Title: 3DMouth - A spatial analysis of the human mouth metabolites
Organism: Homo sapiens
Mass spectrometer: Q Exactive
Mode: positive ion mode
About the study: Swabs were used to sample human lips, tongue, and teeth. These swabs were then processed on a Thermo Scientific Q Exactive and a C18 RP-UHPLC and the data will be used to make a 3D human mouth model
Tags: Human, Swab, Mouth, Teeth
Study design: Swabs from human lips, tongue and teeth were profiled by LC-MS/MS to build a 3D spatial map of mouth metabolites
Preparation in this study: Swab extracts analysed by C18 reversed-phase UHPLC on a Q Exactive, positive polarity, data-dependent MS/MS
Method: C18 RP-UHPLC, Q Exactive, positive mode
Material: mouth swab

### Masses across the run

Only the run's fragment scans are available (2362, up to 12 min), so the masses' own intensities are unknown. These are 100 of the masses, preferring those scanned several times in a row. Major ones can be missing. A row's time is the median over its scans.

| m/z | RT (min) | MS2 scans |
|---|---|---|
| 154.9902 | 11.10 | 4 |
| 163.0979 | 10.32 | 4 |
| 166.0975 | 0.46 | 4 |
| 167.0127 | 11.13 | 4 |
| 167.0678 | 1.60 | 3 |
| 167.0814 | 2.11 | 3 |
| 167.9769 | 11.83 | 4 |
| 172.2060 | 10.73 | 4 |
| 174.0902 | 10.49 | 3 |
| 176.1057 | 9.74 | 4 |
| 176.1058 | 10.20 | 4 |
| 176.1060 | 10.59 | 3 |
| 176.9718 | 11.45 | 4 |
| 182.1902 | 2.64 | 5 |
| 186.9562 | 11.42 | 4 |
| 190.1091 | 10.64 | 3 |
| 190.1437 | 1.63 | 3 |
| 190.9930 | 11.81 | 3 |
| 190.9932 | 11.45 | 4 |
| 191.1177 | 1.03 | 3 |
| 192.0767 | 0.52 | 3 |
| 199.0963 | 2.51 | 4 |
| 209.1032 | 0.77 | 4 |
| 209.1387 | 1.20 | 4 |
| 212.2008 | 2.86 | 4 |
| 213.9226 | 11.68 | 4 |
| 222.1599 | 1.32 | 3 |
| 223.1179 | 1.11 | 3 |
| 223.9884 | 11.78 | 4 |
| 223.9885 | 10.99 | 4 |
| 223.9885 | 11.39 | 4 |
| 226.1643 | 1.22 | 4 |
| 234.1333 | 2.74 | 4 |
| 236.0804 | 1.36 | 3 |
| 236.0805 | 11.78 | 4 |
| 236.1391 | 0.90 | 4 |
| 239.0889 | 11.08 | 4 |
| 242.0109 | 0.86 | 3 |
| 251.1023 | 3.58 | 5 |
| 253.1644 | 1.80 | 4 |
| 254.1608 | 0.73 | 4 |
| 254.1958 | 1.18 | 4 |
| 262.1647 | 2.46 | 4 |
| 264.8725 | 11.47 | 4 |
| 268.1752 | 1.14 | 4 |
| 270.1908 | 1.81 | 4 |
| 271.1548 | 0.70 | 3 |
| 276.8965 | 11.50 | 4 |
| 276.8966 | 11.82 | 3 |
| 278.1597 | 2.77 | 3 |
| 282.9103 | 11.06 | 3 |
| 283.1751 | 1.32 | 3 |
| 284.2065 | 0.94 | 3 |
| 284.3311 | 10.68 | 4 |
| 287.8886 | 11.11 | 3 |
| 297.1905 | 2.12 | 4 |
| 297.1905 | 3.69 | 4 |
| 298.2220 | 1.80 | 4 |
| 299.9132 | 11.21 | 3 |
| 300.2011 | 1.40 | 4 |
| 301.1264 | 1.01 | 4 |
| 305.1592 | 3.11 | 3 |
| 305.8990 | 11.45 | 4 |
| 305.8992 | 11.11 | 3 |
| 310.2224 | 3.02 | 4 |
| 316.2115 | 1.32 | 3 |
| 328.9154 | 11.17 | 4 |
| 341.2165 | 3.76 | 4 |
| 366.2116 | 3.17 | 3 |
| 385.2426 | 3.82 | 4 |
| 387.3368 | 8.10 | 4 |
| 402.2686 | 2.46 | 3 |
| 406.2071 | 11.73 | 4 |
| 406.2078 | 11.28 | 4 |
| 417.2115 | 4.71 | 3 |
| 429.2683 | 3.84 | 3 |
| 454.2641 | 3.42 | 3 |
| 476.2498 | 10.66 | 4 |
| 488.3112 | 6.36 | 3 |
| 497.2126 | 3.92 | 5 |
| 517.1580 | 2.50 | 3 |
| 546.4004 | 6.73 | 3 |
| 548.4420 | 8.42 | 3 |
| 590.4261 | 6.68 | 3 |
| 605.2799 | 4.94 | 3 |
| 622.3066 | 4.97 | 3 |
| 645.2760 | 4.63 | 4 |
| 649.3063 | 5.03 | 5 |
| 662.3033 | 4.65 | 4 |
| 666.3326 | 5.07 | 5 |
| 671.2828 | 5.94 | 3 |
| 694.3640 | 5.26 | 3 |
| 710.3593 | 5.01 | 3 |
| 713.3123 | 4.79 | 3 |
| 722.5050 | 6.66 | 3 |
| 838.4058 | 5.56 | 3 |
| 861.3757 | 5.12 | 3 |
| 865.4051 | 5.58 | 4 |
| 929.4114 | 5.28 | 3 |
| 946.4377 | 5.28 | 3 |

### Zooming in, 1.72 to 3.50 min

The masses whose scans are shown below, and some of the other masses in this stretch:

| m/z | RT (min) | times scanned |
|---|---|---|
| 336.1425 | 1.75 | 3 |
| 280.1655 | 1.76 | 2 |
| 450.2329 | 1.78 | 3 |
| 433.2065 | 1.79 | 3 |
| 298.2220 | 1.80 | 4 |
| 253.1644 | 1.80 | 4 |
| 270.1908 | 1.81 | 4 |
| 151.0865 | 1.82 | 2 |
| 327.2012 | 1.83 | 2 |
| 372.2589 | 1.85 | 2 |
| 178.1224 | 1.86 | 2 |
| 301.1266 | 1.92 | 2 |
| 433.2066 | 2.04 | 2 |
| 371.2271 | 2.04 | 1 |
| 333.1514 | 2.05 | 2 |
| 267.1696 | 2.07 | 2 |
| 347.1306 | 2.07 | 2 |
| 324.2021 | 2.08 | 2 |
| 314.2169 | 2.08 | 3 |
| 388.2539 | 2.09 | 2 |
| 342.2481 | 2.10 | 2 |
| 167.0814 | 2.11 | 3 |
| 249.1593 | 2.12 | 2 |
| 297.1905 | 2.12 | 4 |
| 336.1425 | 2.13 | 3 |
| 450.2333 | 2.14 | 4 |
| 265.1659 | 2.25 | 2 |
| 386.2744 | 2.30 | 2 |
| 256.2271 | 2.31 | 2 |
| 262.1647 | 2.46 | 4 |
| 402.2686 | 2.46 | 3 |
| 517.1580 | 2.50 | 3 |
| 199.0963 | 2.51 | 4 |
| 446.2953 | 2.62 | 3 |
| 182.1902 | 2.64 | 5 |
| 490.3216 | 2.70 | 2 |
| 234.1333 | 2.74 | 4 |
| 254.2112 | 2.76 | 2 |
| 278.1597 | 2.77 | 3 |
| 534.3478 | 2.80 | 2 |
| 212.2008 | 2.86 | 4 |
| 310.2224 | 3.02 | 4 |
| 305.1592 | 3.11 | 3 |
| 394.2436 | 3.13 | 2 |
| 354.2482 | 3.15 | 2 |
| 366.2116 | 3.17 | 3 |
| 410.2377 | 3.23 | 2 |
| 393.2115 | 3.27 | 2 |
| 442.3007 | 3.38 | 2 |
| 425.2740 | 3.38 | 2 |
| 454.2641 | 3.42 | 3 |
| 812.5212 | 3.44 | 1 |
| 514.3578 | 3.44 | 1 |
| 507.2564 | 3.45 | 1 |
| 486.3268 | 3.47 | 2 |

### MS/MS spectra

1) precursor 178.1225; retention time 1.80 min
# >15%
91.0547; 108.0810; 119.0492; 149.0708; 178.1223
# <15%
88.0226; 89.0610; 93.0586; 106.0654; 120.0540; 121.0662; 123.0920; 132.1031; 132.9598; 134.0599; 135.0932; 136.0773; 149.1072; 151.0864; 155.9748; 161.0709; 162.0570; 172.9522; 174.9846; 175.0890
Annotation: Likely formula C11H15NO ([M+H]+, ion C11H16NO+).

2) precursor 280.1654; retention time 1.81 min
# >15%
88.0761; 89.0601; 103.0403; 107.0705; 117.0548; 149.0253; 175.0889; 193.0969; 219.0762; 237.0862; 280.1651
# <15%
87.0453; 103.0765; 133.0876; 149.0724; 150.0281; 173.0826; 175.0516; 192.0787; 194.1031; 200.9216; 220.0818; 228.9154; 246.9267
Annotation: Tentative composition C14H22N3O3+.

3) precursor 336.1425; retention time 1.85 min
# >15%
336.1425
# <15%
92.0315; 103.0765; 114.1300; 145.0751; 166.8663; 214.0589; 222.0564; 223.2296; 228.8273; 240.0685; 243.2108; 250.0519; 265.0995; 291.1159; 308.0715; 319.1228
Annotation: Tentative composition C16H19N5NaO2+. A better scan would help confirm this.

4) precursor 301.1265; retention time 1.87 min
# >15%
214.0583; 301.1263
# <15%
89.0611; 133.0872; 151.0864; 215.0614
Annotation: Likely formula C13H18N4O3 ([M+Na]+, ion C13H18N4NaO3+). Another ion of the same compound would help confirm this.

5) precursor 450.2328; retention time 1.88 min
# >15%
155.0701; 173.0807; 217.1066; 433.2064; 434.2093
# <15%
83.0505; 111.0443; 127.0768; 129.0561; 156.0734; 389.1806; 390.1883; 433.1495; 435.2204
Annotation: [M+NH4]+ of C20H32O10, probably 1,4,7,14,17,20-hexaoxacyclohexacosane-8,13,21,26-tetrone, O=C1CCCCC(=O)OCCOCCOC(=O)CCCCC(=O)OCCOCCO1. Class: Carboxylic acids and derivatives.
Ranked candidates for C20H32O10 [M+NH4]+: 1,4,7,14,17,20-hexaoxacyclohexacosane-8,13,21,26-tetrone, O=C1CCCCC(=O)OCCOCCOC(=O)CCCCC(=O)OCCOCCO1 (74%); other (26%)

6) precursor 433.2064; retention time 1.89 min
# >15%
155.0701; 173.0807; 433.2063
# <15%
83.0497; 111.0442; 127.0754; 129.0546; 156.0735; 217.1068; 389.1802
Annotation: Assigned ions: 217.1068 C10H17O5+, 173.0807 C8H13O4+. [M+H]+ of C20H32O10; best candidate, uncertain: 1,4,7,14,17,20-hexaoxacyclohexacosane-8,13,21,26-tetrone, O=C1CCCCC(=O)OCCOCCOC(=O)CCCCC(=O)OCCOCCO1. Class: Carboxylic acids and derivatives.
Ranked candidates for C20H32O10 [M+H]+: 1,4,7,14,17,20-hexaoxacyclohexacosane-8,13,21,26-tetrone, O=C1CCCCC(=O)OCCOCCOC(=O)CCCCC(=O)OCCOCCO1 (67%); other (33%)

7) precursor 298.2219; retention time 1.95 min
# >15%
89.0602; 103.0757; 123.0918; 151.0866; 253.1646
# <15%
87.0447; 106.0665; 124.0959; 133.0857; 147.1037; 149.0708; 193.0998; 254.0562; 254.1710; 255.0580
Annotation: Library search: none. No confident formula. Losses from the precursor: C2H7N to 253.1646. Small ions: 89.0602 C4H9O2+, 87.0447 C4H7O2+. Commonly read as 89.0602 (polyethylene glycol unit), though other structures fit.

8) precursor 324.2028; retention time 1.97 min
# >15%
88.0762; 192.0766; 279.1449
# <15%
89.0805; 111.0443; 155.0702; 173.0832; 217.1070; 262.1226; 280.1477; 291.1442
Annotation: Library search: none. Formula candidates: C14H30NO7+, score 0.25. Losses from the precursor: C2H7N to 279.1449. Small ions: 88.0762 C4H10NO+.

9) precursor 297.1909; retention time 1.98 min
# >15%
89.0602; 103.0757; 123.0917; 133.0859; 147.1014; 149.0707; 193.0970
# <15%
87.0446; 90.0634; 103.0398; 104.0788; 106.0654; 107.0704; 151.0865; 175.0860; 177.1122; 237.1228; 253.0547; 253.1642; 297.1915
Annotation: [M+H]+ of C13H28O7; a weak lead is hexaethylene glycol monomethyl ether, COCCOCCOCCOCCOCCOCCO or something close to it. Class: Organooxygen compounds.
Ranked candidates for C13H28O7 [M+H]+: hexaethylene glycol monomethyl ether, COCCOCCOCCOCCOCCOCCO (44%); other (56%)

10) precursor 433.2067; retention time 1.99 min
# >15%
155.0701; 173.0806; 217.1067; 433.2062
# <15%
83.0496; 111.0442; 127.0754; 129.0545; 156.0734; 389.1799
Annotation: [M+H]+ of C20H32O10; best candidate, uncertain: 1,4,7,14,17,20-hexaoxacyclohexacosane-8,13,21,26-tetrone, O=C1CCCCC(=O)OCCOCCOC(=O)CCCCC(=O)OCCOCCO1. Class: Carboxylic acids and derivatives.
Ranked candidates for C20H32O10 [M+H]+: 1,4,7,14,17,20-hexaoxacyclohexacosane-8,13,21,26-tetrone, O=C1CCCCC(=O)OCCOCCOC(=O)CCCCC(=O)OCCOCCO1 (67%); other (33%)

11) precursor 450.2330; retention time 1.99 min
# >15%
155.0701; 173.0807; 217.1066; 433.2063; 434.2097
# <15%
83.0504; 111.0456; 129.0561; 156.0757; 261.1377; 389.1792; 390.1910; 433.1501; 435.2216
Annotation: [M+NH4]+ of C20H32O10, probably 1,4,7,14,17,20-hexaoxacyclohexacosane-8,13,21,26-tetrone, O=C1CCCCC(=O)OCCOCCOC(=O)CCCCC(=O)OCCOCCO1. Class: Carboxylic acids and derivatives.
Ranked candidates for C20H32O10 [M+NH4]+: 1,4,7,14,17,20-hexaoxacyclohexacosane-8,13,21,26-tetrone, O=C1CCCCC(=O)OCCOCCOC(=O)CCCCC(=O)OCCOCCO1 (74%); other (26%)

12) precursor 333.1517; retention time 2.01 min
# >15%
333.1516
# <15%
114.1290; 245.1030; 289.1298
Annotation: Tentative composition C13H26NaO8+. A better scan would help confirm this.

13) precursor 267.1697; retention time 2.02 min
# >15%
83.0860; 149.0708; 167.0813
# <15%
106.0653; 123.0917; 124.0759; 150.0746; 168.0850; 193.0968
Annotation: Tentative composition C14H23N2O3+.

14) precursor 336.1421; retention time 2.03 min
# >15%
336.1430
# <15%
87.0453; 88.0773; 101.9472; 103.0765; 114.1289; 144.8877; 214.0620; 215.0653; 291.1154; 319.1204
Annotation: Tentative composition C16H19N5NaO2+. A better scan would help confirm this.

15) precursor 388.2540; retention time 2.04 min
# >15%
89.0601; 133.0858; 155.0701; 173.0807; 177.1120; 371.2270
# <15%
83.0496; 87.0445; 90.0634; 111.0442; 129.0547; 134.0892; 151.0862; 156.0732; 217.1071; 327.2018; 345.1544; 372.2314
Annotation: Assigned ions: 371.2270 C16H35O9+, 177.1120 C8H17O4+, 89.0601 C4H9O2+. [M+NH4]+ of C16H34O9; best candidate, uncertain: Octaethylene glycol, OCCOCCOCCOCCOCCOCCOCCOCCO. Class: Organooxygen compounds.
Ranked candidates for C16H34O9 [M+NH4]+: Octaethylene glycol, OCCOCCOCCOCCOCCOCCOCCOCCO (54%); other (46%)

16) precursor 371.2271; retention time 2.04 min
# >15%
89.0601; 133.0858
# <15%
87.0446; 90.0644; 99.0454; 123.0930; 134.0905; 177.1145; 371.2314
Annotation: Comes out with scan 15, and the two masses fit one molecule, C16H34O9, as [M+NH4]+ there and [M+H]+ here. Peaks explained: 177.1145 C8H17O4+, 99.0454 C5H7O2+, 89.0601 C4H9O2+, 87.0446 C4H7O2+. Octaethylene glycol, OCCOCCOCCOCCOCCOCCOCCOCCO; C16H34O9, [M+H]+. No standard was run. Class: Organooxygen compounds.
Ranked candidates for C16H34O9 [M+H]+: Octaethylene glycol, OCCOCCOCCOCCOCCOCCOCCOCCO (91%); other (9%)

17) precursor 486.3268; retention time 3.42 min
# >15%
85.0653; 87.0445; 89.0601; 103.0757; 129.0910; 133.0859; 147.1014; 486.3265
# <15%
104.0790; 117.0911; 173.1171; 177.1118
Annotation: Assigned product ions: 103.0757 C5H11O2+, 87.0445 C4H7O2+. [M+NH4]+ of C22H44O10; best candidate, uncertain: C=CCOCCOCCOCCOCCOCCOCCOCCOCCOCCOC. Class: Organooxygen compounds.
Ranked candidates for C22H44O10 [M+NH4]+: C=CCOCCOCCOCCOCCOCCOCCOCCOCCOCCOC (61%); other (39%)

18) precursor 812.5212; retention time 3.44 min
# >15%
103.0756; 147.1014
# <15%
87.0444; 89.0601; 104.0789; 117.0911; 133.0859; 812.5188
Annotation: [M+NH4]+ of C36H74O18; best candidate, uncertain: COCCOCCOCCOCCOCCOCCOCCOCCOCCOCCOCCOCCOCCOCCOCCOCCOCCOC. Class: Organooxygen compounds.
Ranked candidates for C36H74O18 [M+NH4]+: COCCOCCOCCOCCOCCOCCOCCOCCOCCOCCOCCOCCOCCOCCOCCOCCOCCOC (58%); COCCOCCOCCOCCOCCOCC(COCCOCCOCCOCCOCCOC)OCCOCCOCCOCCOCCOC (5%); other (37%)

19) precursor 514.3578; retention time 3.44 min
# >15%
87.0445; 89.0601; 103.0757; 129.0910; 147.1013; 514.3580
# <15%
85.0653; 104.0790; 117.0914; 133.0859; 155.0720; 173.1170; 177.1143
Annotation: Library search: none. Formula candidates: C24H52NO10+, score 0.17. Small ions: 89.0601 C4H9O2+, 87.0445 C4H7O2+. Commonly read as 89.0601 (polyethylene glycol unit), though other structures fit.

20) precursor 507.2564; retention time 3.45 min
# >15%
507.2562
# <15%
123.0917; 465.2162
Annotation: Elutes with scan 17, and together they fit one molecule, C22H44O10, as [M+NH4]+ there and [M+K]+ here. The ion is then C22H44KO10+.

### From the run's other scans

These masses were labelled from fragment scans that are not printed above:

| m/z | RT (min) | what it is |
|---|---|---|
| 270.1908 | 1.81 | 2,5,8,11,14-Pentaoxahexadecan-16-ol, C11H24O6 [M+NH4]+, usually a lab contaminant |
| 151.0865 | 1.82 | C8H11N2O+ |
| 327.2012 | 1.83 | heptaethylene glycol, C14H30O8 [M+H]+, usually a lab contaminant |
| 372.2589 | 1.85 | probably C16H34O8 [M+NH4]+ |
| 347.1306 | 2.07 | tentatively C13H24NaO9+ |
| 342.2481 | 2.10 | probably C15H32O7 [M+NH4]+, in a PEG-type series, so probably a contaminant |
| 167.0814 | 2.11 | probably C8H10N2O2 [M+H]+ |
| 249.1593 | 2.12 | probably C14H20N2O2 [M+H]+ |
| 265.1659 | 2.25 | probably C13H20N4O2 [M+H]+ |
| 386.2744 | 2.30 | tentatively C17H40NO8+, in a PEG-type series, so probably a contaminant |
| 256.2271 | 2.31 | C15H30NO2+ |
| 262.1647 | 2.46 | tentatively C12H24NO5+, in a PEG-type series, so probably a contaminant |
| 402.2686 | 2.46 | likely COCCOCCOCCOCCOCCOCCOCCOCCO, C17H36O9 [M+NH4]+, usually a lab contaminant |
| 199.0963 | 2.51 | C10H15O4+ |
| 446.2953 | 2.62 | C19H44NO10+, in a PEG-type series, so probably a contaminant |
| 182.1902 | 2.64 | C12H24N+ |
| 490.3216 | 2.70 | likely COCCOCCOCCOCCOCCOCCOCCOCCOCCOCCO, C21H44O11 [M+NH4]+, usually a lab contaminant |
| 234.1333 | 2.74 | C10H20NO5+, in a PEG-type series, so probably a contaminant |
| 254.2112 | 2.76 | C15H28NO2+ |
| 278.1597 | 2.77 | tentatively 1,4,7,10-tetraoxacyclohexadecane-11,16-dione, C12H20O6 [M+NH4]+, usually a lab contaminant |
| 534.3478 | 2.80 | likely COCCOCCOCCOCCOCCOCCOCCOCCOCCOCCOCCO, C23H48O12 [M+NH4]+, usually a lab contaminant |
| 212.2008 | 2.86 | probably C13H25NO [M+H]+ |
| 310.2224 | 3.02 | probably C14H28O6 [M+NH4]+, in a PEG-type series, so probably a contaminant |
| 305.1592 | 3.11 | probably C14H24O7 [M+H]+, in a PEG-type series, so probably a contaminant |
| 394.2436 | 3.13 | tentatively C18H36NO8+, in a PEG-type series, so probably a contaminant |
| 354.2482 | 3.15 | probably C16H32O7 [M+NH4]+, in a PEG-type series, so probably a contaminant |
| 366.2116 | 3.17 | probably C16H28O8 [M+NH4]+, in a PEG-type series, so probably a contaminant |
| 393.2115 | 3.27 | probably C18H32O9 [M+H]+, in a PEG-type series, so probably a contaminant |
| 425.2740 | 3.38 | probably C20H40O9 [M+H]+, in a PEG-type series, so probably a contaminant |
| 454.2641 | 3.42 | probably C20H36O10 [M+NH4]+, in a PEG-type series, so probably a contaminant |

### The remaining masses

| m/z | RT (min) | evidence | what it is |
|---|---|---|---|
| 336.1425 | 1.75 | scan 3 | tentatively C16H19N5NaO2+ |
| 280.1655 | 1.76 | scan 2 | tentatively C14H22N3O3+ |
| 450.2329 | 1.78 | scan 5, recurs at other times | likely 1,4,7,14,17,20-hexaoxacyclohexacosane-8,13,21,26-tetrone, C20H32O10 [M+NH4]+, usually a lab contaminant (perhaps background, or a peak's tail) |
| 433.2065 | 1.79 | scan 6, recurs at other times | tentatively 1,4,7,14,17,20-hexaoxacyclohexacosane-8,13,21,26-tetrone, C20H32O10 [M+H]+, usually a lab contaminant (perhaps background, or a peak's tail) |
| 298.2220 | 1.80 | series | probably a PEG-type polymer or detergent, in a series 44.026 Da apart in neutral mass |
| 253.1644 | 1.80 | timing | probably [M+H]+ of the molecule that gives 270.1908 (2,5,8,11,14-Pentaoxahexadecan-16-ol), usually a lab contaminant |
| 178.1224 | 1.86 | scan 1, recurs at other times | probably C11H15NO [M+H]+ (perhaps background, or a peak's tail) |
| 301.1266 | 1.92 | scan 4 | probably C13H18N4O3 [M+Na]+ |
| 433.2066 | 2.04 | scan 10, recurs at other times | tentatively 1,4,7,14,17,20-hexaoxacyclohexacosane-8,13,21,26-tetrone, C20H32O10 [M+H]+, usually a lab contaminant (perhaps background, or a peak's tail) |
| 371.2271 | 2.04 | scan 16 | Octaethylene glycol, C16H34O9 [M+H]+, usually a lab contaminant |
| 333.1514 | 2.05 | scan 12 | tentatively C13H26NaO8+ |
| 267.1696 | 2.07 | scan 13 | tentatively C14H23N2O3+ |
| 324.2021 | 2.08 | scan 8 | no label |
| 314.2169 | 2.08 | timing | probably [M+NH4]+ of the molecule that gives 297.1905 (tentatively hexaethylene glycol monomethyl ether or an isomer), usually a lab contaminant |
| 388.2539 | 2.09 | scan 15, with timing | probably [M+NH4]+ of the molecule that gives 371.2271 (Octaethylene glycol), usually a lab contaminant |
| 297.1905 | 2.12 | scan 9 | tentatively hexaethylene glycol monomethyl ether or an isomer, C13H28O7 [M+H]+, usually a lab contaminant |
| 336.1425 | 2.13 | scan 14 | tentatively C16H19N5NaO2+ |
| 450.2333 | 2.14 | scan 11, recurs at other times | likely 1,4,7,14,17,20-hexaoxacyclohexacosane-8,13,21,26-tetrone, C20H32O10 [M+NH4]+, usually a lab contaminant (perhaps background, or a peak's tail) |
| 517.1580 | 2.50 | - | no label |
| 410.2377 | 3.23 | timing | probably [M+NH4]+ of the molecule that gives 393.2115 (C18H32O9), in a PEG-type series, so probably a contaminant |
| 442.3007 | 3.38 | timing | probably [M+NH4]+ of the molecule that gives 425.2740 (C20H40O9), in a PEG-type series, so probably a contaminant |
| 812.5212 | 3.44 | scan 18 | tentatively COCCOCCOCCOCCOCCOCCOCCOCCOCCOCCOCCOCCOCCOCCOCCOCCOCCOC, C36H74O18 [M+NH4]+, usually a lab contaminant |
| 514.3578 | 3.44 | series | probably a PEG-type polymer or detergent, in a series 44.026 Da apart in neutral mass |
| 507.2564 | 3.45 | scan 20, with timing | probably [M+K]+ of the molecule that gives 486.3268 (tentatively C=CCOCCOCCOCCOCCOCCOCCOCCOCCOCCOC), usually a lab contaminant |
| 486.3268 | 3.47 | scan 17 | tentatively C=CCOCCOCCOCCOCCOCCOCCOCCOCCOCCOC, C22H44O10 [M+NH4]+, usually a lab contaminant |

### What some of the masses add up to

- At 1.81 min, 2 masses probably come from one molecule, 2,5,8,11,14-Pentaoxahexadecan-16-ol (C11H24O6), usually a lab contaminant: 270.1908 [M+NH4]+ and 253.1644 [M+H]+.
- At 2.04 min, 2 masses probably come from one molecule, Octaethylene glycol (C16H34O9), usually a lab contaminant: 371.2271 [M+H]+ and 388.2539 [M+NH4]+.
- At 2.12 min, 2 masses probably come from one molecule, tentatively hexaethylene glycol monomethyl ether or an isomer (C13H28O7), usually a lab contaminant: 297.1905 [M+H]+ and 314.2169 [M+NH4]+.
- At 3.27 min, 2 masses probably come from one molecule, C18H32O9, in a PEG-type series, so probably a contaminant: 393.2115 [M+H]+ and 410.2377 [M+NH4]+.
- At 3.38 min, 2 masses probably come from one molecule, C20H40O9, in a PEG-type series, so probably a contaminant: 425.2740 [M+H]+ and 442.3007 [M+NH4]+.
- At 3.47 min, 2 masses probably come from one molecule, tentatively C=CCOCCOCCOCCOCCOCCOCCOCCOCCOCCOC (C22H44O10), usually a lab contaminant: 486.3268 [M+NH4]+ and 507.2564 [M+K]+.